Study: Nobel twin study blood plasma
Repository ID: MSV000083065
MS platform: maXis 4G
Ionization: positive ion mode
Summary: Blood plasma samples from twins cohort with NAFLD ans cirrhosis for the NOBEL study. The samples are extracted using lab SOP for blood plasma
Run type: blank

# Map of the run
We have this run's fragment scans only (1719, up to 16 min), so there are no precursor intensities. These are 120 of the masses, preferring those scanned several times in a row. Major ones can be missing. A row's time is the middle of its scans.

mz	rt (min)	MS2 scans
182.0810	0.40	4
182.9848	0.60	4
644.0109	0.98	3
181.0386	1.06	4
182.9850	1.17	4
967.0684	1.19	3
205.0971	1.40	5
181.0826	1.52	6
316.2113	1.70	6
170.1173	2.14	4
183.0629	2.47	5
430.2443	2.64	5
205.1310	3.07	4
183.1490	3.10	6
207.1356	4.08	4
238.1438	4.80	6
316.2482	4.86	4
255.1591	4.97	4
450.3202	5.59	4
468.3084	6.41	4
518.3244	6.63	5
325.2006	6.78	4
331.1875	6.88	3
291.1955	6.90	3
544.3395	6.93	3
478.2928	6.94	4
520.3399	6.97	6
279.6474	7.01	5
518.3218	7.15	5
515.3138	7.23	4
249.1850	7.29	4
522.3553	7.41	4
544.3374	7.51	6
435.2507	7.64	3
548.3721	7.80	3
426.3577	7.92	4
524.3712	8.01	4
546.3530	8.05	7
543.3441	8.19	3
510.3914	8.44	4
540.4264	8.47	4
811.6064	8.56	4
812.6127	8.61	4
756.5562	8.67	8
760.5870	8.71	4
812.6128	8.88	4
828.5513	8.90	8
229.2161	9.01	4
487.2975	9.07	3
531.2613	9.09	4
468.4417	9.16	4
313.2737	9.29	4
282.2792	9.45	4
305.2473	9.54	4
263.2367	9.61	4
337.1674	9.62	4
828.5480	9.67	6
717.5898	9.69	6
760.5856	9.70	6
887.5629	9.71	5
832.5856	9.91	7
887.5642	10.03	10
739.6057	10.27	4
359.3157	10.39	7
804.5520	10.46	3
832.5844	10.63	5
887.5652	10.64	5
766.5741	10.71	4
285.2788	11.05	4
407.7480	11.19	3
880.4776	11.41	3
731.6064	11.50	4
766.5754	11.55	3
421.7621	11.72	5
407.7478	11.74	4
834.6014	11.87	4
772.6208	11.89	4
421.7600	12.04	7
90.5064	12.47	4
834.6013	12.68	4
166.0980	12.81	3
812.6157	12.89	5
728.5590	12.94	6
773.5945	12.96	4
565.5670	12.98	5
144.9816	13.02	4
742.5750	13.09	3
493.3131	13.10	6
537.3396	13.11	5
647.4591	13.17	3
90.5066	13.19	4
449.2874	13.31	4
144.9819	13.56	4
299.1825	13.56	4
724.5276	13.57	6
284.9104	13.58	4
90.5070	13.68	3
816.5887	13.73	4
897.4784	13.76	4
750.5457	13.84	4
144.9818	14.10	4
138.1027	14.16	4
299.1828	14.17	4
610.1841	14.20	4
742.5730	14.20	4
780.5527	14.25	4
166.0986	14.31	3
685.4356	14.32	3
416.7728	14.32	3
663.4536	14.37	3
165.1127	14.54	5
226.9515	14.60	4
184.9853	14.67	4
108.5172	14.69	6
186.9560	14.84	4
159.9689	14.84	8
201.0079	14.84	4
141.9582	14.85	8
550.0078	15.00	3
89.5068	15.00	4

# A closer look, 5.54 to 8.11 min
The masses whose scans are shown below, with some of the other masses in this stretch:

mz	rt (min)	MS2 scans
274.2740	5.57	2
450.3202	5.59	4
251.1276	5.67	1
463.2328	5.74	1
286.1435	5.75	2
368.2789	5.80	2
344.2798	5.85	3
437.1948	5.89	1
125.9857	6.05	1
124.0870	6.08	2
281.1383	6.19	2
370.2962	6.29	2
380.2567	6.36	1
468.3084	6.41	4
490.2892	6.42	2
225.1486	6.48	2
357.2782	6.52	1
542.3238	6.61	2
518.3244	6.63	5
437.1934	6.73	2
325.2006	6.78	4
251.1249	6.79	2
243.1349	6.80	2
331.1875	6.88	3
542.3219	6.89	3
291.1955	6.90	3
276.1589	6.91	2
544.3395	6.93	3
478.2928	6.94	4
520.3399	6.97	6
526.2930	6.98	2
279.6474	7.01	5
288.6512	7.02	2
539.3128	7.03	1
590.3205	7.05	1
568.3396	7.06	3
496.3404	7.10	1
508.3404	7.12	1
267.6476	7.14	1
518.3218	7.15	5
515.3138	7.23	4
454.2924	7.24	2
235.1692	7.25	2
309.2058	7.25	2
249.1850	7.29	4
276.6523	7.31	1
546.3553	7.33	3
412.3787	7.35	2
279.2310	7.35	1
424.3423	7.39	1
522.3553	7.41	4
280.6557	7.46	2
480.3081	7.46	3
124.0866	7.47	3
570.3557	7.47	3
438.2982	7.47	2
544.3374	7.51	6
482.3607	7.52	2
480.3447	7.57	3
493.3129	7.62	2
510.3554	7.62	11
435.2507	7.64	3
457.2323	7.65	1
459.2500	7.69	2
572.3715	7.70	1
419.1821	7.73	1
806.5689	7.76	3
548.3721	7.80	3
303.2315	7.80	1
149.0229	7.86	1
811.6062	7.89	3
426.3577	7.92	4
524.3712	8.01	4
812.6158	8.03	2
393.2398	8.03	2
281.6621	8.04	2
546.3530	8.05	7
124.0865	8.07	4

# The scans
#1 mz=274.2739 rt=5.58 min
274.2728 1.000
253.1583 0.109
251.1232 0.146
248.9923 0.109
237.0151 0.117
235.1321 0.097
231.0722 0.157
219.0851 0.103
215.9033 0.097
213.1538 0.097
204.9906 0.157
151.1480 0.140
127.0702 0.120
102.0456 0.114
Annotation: Best ion formula, uncertain: C16H36NO2+. Some main peaks are unassigned, so the spectrum may be mixed.

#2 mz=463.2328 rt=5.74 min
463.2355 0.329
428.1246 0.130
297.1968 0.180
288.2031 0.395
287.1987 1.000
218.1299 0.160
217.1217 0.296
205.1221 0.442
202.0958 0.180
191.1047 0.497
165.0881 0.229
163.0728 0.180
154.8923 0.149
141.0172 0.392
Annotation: Best ion formula, uncertain: C25H35O8+. Some main peaks are unassigned, so the spectrum may be mixed.

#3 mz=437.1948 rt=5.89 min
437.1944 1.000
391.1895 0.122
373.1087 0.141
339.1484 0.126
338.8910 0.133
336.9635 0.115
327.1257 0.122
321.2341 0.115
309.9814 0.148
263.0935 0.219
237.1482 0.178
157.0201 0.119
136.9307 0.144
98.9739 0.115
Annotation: Best ion formula, uncertain: C24H30NaO6+. This ion alone may not settle the call.

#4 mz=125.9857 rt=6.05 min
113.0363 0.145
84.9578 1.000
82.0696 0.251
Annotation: Likely inorganic or metal-containing ion. A better scan would help confirm this. (p = 0.65)

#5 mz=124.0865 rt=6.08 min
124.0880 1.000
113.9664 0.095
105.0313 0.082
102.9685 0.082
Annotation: Best ion formula, uncertain: C6H10N3+.

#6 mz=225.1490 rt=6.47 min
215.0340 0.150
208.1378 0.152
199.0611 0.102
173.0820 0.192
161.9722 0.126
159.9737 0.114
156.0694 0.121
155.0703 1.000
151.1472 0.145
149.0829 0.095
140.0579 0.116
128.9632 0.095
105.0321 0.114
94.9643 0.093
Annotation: Likely formula C13H20O3 ([M+H]+, ion C13H21O3+). (p = 0.79).
Possible structures for C13H20O3 [M+H]+ (probability):
- Isoamyl 4-(2-furan)butyrate, CC(C)CCOC(=O)CCCc1ccco1 10%
- not listed 90%
Peak assignments:
- m/z 105.0321 C7H5O+
- m/z 151.1472 C11H19+ (C2H2O3 lost)
- m/z 155.0703 C8H11O3+ (C5H10 lost)

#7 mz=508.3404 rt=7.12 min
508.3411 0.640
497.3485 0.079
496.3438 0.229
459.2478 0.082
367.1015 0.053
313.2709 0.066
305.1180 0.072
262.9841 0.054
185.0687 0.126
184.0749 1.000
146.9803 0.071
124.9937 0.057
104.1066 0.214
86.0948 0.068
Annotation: Probably LPC 17:1, C25H50NO7P, as [M+H]+. (p = 0.75).
Peak assignments:
- m/z 104.1066 C5H14NO+
- m/z 184.0749 C12H10NO+
- m/z 185.0687 C8H11NO4+•
- m/z 313.2709 C19H37O3+ (C6H14NO4P lost)
- m/z 508.3411 precursor

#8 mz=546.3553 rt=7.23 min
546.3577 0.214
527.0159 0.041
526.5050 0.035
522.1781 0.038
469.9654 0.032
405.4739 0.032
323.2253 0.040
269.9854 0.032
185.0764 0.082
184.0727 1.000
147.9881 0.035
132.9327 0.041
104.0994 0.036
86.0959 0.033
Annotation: A weak lead: LPC 20:3, C28H52NO7P, [M+H]+. (p = 0.58).
Peak assignments:
- m/z 184.0727 C5H15NO4P+
- m/z 546.3577 precursor

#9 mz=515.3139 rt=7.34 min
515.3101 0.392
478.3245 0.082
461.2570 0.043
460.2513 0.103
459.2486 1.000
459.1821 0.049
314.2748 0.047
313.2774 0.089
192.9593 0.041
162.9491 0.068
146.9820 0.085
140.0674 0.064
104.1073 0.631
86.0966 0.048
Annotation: Precursor loses C4H8 to 459.2486. Small ions: 104.1073 C5H14NO+. No formula scored well. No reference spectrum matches.

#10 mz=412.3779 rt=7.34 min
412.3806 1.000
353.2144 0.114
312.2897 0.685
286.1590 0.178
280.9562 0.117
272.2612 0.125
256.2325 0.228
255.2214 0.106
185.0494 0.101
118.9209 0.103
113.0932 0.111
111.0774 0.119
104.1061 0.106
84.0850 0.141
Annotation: Best ion formula, uncertain: C25H50NO3+.

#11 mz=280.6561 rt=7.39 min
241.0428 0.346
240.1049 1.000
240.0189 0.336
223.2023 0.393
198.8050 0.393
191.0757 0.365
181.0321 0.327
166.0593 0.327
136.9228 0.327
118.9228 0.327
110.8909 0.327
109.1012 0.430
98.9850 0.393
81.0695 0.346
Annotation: Likely inorganic or metal-containing ion. A better scan would help confirm this. (p = 0.60)

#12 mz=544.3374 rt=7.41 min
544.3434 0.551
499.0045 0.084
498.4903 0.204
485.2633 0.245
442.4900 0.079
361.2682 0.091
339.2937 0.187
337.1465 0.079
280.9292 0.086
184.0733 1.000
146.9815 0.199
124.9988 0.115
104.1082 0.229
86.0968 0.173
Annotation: Precursor loses C3H9N to 485.2633. Small ions: 86.0968 C5H12N+. No formula scored well. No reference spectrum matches.

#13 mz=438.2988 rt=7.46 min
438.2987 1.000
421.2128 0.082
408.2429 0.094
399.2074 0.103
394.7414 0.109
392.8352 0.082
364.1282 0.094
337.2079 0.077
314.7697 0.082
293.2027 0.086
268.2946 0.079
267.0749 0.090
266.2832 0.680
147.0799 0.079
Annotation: Best ion formula, uncertain: C21H45NO6P+.

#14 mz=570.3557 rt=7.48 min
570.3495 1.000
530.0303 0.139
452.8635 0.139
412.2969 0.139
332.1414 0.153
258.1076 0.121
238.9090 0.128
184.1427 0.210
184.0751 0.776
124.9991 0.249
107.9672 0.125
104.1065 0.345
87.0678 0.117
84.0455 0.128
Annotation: A weak lead: LPC 22:5, C30H52NO7P, [M+H]+.

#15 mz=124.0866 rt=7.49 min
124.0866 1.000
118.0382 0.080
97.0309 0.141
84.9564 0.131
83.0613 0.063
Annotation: Best ion formula, uncertain: C6H10N3+.

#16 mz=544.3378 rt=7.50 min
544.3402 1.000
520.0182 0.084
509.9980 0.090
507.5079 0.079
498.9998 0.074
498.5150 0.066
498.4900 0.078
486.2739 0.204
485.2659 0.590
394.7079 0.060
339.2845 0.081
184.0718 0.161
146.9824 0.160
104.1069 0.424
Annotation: Small ions: 104.1069 C5H14NO+. No formula scored well. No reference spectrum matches.

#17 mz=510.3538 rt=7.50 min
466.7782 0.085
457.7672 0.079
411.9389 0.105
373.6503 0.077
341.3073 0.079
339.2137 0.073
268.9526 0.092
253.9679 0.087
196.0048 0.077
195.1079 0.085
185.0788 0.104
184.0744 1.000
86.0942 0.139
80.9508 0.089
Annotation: Likely formula C25H52NO7P ([M+H]+, ion C25H53NO7P+). (p = 0.82)

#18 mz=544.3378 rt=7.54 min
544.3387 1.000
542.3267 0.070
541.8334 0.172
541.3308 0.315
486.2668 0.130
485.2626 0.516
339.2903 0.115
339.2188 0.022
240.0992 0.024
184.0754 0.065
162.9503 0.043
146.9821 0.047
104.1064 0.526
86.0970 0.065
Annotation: Likely formula C26H52NO7P ([M+Na]+, ion C26H52NNaO7P+). (p = 0.95).
Peak assignments:
- m/z 86.0970 C5H12N+
- m/z 104.1064 C5H14NO+
- m/z 146.9821 C2H5NaO4P+
- m/z 184.0754 C12H10NO+
- m/z 339.2903 C21H39O3+
- m/z 485.2626 C23H43NaO7P+ (C3H9N lost)
- m/z 544.3387 precursor

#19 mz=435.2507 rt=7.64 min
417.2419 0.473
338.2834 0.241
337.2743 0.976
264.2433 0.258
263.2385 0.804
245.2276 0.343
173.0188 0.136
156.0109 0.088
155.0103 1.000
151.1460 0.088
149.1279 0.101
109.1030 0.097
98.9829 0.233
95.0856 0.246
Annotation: A weak lead: LPA 18:2, C21H39O7P, [M+H]+. A better scan would help confirm this. (p = 0.69).
Peak assignments:
- m/z 95.0856 C7H11+
- m/z 98.9829 H4O4P+
- m/z 155.0103 C3H8O5P+
- m/z 337.2743 C21H37O3+ (H3PO4 lost)

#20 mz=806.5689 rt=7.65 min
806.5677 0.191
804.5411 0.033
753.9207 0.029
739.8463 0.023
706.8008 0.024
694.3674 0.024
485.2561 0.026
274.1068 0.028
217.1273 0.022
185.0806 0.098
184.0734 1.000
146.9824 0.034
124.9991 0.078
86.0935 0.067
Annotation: Probably PC 38:6, C46H80NO8P, as [M+H]+. (p = 0.75).
Peak assignments:
- m/z 124.9991 C2H6O4P+
- m/z 184.0734 C5H15NO4P+
- m/z 185.0806 C9H13O4+
- m/z 806.5677 precursor

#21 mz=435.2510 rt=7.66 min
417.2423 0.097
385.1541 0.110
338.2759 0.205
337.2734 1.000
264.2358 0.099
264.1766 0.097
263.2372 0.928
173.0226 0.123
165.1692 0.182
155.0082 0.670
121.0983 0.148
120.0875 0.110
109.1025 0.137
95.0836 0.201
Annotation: A weak lead: LPA 18:2, C21H39O7P, [M+H]+. A better scan would help confirm this. (p = 0.69).
Peak assignments:
- m/z 263.2372 C18H31O+ (C3H9O6P lost)
- m/z 337.2734 C21H37O3+ (H3PO4 lost)

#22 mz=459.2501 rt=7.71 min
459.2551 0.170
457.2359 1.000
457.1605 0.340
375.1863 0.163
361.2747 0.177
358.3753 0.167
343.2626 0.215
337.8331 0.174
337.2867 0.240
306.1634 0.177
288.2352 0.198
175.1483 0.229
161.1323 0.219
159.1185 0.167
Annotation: Best ion formula, uncertain: C23H40O7P+. A better scan would help confirm this. Some main peaks are unassigned, so the spectrum may be mixed.

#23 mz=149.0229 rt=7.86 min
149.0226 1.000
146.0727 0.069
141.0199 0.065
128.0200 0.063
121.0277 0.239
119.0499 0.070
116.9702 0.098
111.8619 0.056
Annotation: Best ion formula, uncertain: C8H5O3+.

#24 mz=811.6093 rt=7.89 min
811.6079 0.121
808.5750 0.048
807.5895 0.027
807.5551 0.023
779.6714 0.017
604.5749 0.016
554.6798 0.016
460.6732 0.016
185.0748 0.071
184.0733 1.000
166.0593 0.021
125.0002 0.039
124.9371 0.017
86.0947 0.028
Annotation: A weak lead: PC 38:4, C46H84NO8P, [M+H]+. The selected precursor is its M+1 isotope peak. (p = 0.53)

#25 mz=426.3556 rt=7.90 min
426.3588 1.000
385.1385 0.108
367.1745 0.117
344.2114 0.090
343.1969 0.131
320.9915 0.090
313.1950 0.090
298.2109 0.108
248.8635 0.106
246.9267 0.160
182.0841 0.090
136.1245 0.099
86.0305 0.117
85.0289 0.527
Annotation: Best ion formula, uncertain: C25H48NO4+. A better scan would help confirm this.

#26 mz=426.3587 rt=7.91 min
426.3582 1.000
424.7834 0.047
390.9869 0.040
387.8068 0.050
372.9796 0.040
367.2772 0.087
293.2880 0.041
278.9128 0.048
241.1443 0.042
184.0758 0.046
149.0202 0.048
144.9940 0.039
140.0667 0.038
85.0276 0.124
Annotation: Small ions: 85.0276 C4H5O2+. No formula scored well. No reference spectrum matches.

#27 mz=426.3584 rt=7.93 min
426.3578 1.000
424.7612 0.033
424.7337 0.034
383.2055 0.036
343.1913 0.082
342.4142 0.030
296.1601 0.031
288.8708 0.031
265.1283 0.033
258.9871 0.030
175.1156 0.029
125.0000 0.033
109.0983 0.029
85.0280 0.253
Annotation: Best ion formula, uncertain: C25H48NO4+.

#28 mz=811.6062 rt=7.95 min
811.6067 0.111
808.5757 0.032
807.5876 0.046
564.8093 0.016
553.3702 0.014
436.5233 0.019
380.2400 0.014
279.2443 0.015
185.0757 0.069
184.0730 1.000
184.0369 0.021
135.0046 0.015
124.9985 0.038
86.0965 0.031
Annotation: Probably PC 38:4, C46H84NO8P, as [M+H]+. The selected precursor is its M+1 isotope peak. (p = 0.72)

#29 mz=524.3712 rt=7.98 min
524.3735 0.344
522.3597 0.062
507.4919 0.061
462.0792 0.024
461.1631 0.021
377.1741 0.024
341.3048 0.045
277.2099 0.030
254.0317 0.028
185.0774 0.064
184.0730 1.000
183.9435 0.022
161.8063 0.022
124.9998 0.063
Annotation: Composition C26H55NO7P+; not identified further. A better scan would help confirm this. (p = 0.98).
Peak assignments:
- m/z 124.9998 C2H6O4P+
- m/z 184.0730 C5H15NO4P+
- m/z 341.3048 C21H41O3+ (C5H14NO4P lost)
- m/z 524.3735 precursor

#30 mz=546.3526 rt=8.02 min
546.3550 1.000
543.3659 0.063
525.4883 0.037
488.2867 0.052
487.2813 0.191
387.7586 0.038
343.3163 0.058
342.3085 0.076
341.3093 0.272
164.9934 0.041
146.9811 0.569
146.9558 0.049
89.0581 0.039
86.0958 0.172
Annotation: A weak lead: LPC 18:0 or its isomer PC O-18:0, C26H54NO7P, [M+Na]+. A better scan would help confirm this. (p = 0.54).
Peak assignments:
- m/z 86.0958 C5H12N+
- m/z 146.9811 C2H5NaO4P+
- m/z 487.2813 C23H45NaO7P+ (C3H9N lost)
- m/z 546.3550 precursor

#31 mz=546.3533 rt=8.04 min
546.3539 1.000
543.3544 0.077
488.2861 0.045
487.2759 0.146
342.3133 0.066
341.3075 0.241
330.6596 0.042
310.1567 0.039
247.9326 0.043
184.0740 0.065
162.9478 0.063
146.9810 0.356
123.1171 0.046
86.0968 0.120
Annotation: A weak lead: LPC 18:0 or its isomer PC O-18:0, C26H54NO7P, [M+Na]+. (p = 0.58).
Peak assignments:
- m/z 86.0968 C5H12N+
- m/z 123.1171 C9H15+
- m/z 146.9810 C2H5NaO4P+
- m/z 341.3075 C24H39N+•
- m/z 487.2759 C23H45NaO7P+ (C3H9N lost)
- m/z 546.3539 precursor

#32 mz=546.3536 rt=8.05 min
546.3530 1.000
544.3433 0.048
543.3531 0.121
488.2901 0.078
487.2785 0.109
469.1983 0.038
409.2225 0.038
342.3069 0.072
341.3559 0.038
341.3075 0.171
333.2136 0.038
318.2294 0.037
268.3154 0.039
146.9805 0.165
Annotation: A weak lead: LPC 18:0 or its isomer PC O-18:0, C26H54NO7P, [M+Na]+.

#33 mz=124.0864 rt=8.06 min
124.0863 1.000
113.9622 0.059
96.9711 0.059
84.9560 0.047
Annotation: Best ion formula, uncertain: C6H10N3+.

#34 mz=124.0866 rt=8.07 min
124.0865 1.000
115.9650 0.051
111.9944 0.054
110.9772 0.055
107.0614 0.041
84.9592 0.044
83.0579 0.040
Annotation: Best ion formula, uncertain: C6H10N3+.

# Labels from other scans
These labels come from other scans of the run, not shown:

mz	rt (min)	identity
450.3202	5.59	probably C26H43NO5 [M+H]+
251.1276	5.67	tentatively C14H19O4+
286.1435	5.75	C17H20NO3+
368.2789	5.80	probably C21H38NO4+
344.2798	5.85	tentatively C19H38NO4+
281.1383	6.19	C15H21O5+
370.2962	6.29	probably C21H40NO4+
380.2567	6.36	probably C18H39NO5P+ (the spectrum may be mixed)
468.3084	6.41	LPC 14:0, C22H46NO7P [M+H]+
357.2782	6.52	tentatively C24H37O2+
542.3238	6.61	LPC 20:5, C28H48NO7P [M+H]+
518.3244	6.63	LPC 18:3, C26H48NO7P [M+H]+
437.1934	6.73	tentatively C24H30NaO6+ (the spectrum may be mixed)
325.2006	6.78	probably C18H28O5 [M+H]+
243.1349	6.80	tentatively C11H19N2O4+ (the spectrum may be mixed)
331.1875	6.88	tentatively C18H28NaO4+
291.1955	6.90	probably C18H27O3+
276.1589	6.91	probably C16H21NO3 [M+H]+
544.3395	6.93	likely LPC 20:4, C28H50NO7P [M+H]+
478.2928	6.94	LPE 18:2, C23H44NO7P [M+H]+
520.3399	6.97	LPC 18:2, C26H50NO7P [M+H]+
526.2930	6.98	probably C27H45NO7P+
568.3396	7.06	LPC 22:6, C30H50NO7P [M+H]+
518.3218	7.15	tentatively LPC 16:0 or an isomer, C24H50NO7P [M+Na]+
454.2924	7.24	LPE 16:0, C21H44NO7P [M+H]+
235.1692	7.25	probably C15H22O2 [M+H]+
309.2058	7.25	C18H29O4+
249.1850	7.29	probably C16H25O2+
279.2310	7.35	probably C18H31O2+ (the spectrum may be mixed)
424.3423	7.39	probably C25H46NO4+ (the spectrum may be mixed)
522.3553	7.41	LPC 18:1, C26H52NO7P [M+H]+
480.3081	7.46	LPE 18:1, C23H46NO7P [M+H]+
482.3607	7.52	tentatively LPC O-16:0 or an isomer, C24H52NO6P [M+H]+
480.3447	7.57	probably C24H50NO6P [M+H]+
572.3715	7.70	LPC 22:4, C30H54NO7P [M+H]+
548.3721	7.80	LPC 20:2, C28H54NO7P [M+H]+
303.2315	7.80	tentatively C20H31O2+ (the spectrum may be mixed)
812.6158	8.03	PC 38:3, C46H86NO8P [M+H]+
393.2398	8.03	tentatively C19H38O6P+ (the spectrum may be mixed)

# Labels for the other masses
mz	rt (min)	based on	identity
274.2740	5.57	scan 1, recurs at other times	tentatively C16H36NO2+ (the spectrum may be mixed) (perhaps background, or a peak's tail)
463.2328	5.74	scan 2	tentatively C25H35O8+ (the spectrum may be mixed)
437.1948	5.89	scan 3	tentatively C24H30NaO6+
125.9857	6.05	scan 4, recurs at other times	probably an inorganic or metal-containing ion (perhaps background, or a peak's tail)
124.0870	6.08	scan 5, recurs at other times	tentatively C6H10N3+ (perhaps background, or a peak's tail)
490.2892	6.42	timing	probably [M+Na]+ of the molecule that gives 468.3084 (LPC 14:0)
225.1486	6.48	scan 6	probably C13H20O3 [M+H]+
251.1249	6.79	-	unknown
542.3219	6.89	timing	probably [M+Na]+ of the molecule that gives 520.3399 (LPC 18:2)
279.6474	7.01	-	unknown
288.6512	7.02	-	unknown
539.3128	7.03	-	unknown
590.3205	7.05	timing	probably [M+Na]+ of the molecule that gives 568.3396 (LPC 22:6)
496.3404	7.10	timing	probably [M+H]+ of the molecule that gives 518.3218 (tentatively LPC 16:0 or an isomer)
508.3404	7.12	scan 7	likely LPC 17:1, C25H50NO7P [M+H]+
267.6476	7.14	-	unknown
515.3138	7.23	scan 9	unknown
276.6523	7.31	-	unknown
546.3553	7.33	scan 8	tentatively LPC 20:3, C28H52NO7P [M+H]+
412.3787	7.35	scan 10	tentatively C25H50NO3+
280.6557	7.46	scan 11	probably an inorganic or metal-containing ion
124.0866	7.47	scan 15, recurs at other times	tentatively C6H10N3+ (perhaps background, or a peak's tail)
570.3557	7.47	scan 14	tentatively LPC 22:5, C30H52NO7P [M+H]+
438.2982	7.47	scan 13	tentatively C21H45NO6P+
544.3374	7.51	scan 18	probably C26H52NO7P [M+Na]+
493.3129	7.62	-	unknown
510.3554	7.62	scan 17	probably C25H52NO7P [M+H]+
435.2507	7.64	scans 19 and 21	tentatively LPA 18:2, C21H39O7P [M+H]+
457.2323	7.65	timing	probably [M+Na]+ of the molecule that gives 435.2507 (tentatively LPA 18:2)
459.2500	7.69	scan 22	tentatively C23H40O7P+ (the spectrum may be mixed)
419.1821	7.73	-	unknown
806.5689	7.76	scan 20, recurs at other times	likely PC 38:6, C46H80NO8P [M+H]+ (perhaps background, or a peak's tail)
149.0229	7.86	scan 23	tentatively C8H5O3+
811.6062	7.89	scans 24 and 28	perhaps an isotope peak of C46H85NO8P+
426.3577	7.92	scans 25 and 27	tentatively C25H48NO4+
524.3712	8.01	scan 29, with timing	probably [M+H]+ of the molecule that gives 546.3530 (tentatively LPC 18:0 or its isomer PC O-18:0)
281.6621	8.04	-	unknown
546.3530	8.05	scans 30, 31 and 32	tentatively LPC 18:0 or its isomer PC O-18:0, C26H54NO7P [M+Na]+
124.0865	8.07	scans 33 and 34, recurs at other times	tentatively C6H10N3+ (perhaps background, or a peak's tail)

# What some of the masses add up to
- At 6.41 min, 2 masses probably come from one molecule, LPC 14:0 (C22H46NO7P): 468.3084 [M+H]+ and 490.2892 [M+Na]+.
- At 6.97 min, 2 masses probably come from one molecule, LPC 18:2 (C26H50NO7P): 520.3399 [M+H]+ and 542.3219 [M+Na]+.
- At 7.06 min, 2 masses probably come from one molecule, LPC 22:6 (C30H50NO7P): 568.3396 [M+H]+ and 590.3205 [M+Na]+.
- At 7.15 min, 2 masses probably come from one molecule, tentatively LPC 16:0 or an isomer (C24H50NO7P): 518.3218 [M+Na]+ and 496.3404 [M+H]+.
- At 7.64 min, 2 masses probably come from one molecule, tentatively LPA 18:2 (C21H39O7P): 435.2507 [M+H]+ and 457.2323 [M+Na]+.
- At 8.05 min, 2 masses probably come from one molecule, tentatively LPC 18:0 or its isomer PC O-18:0 (C26H54NO7P): 546.3530 [M+Na]+ and 524.3712 [M+H]+.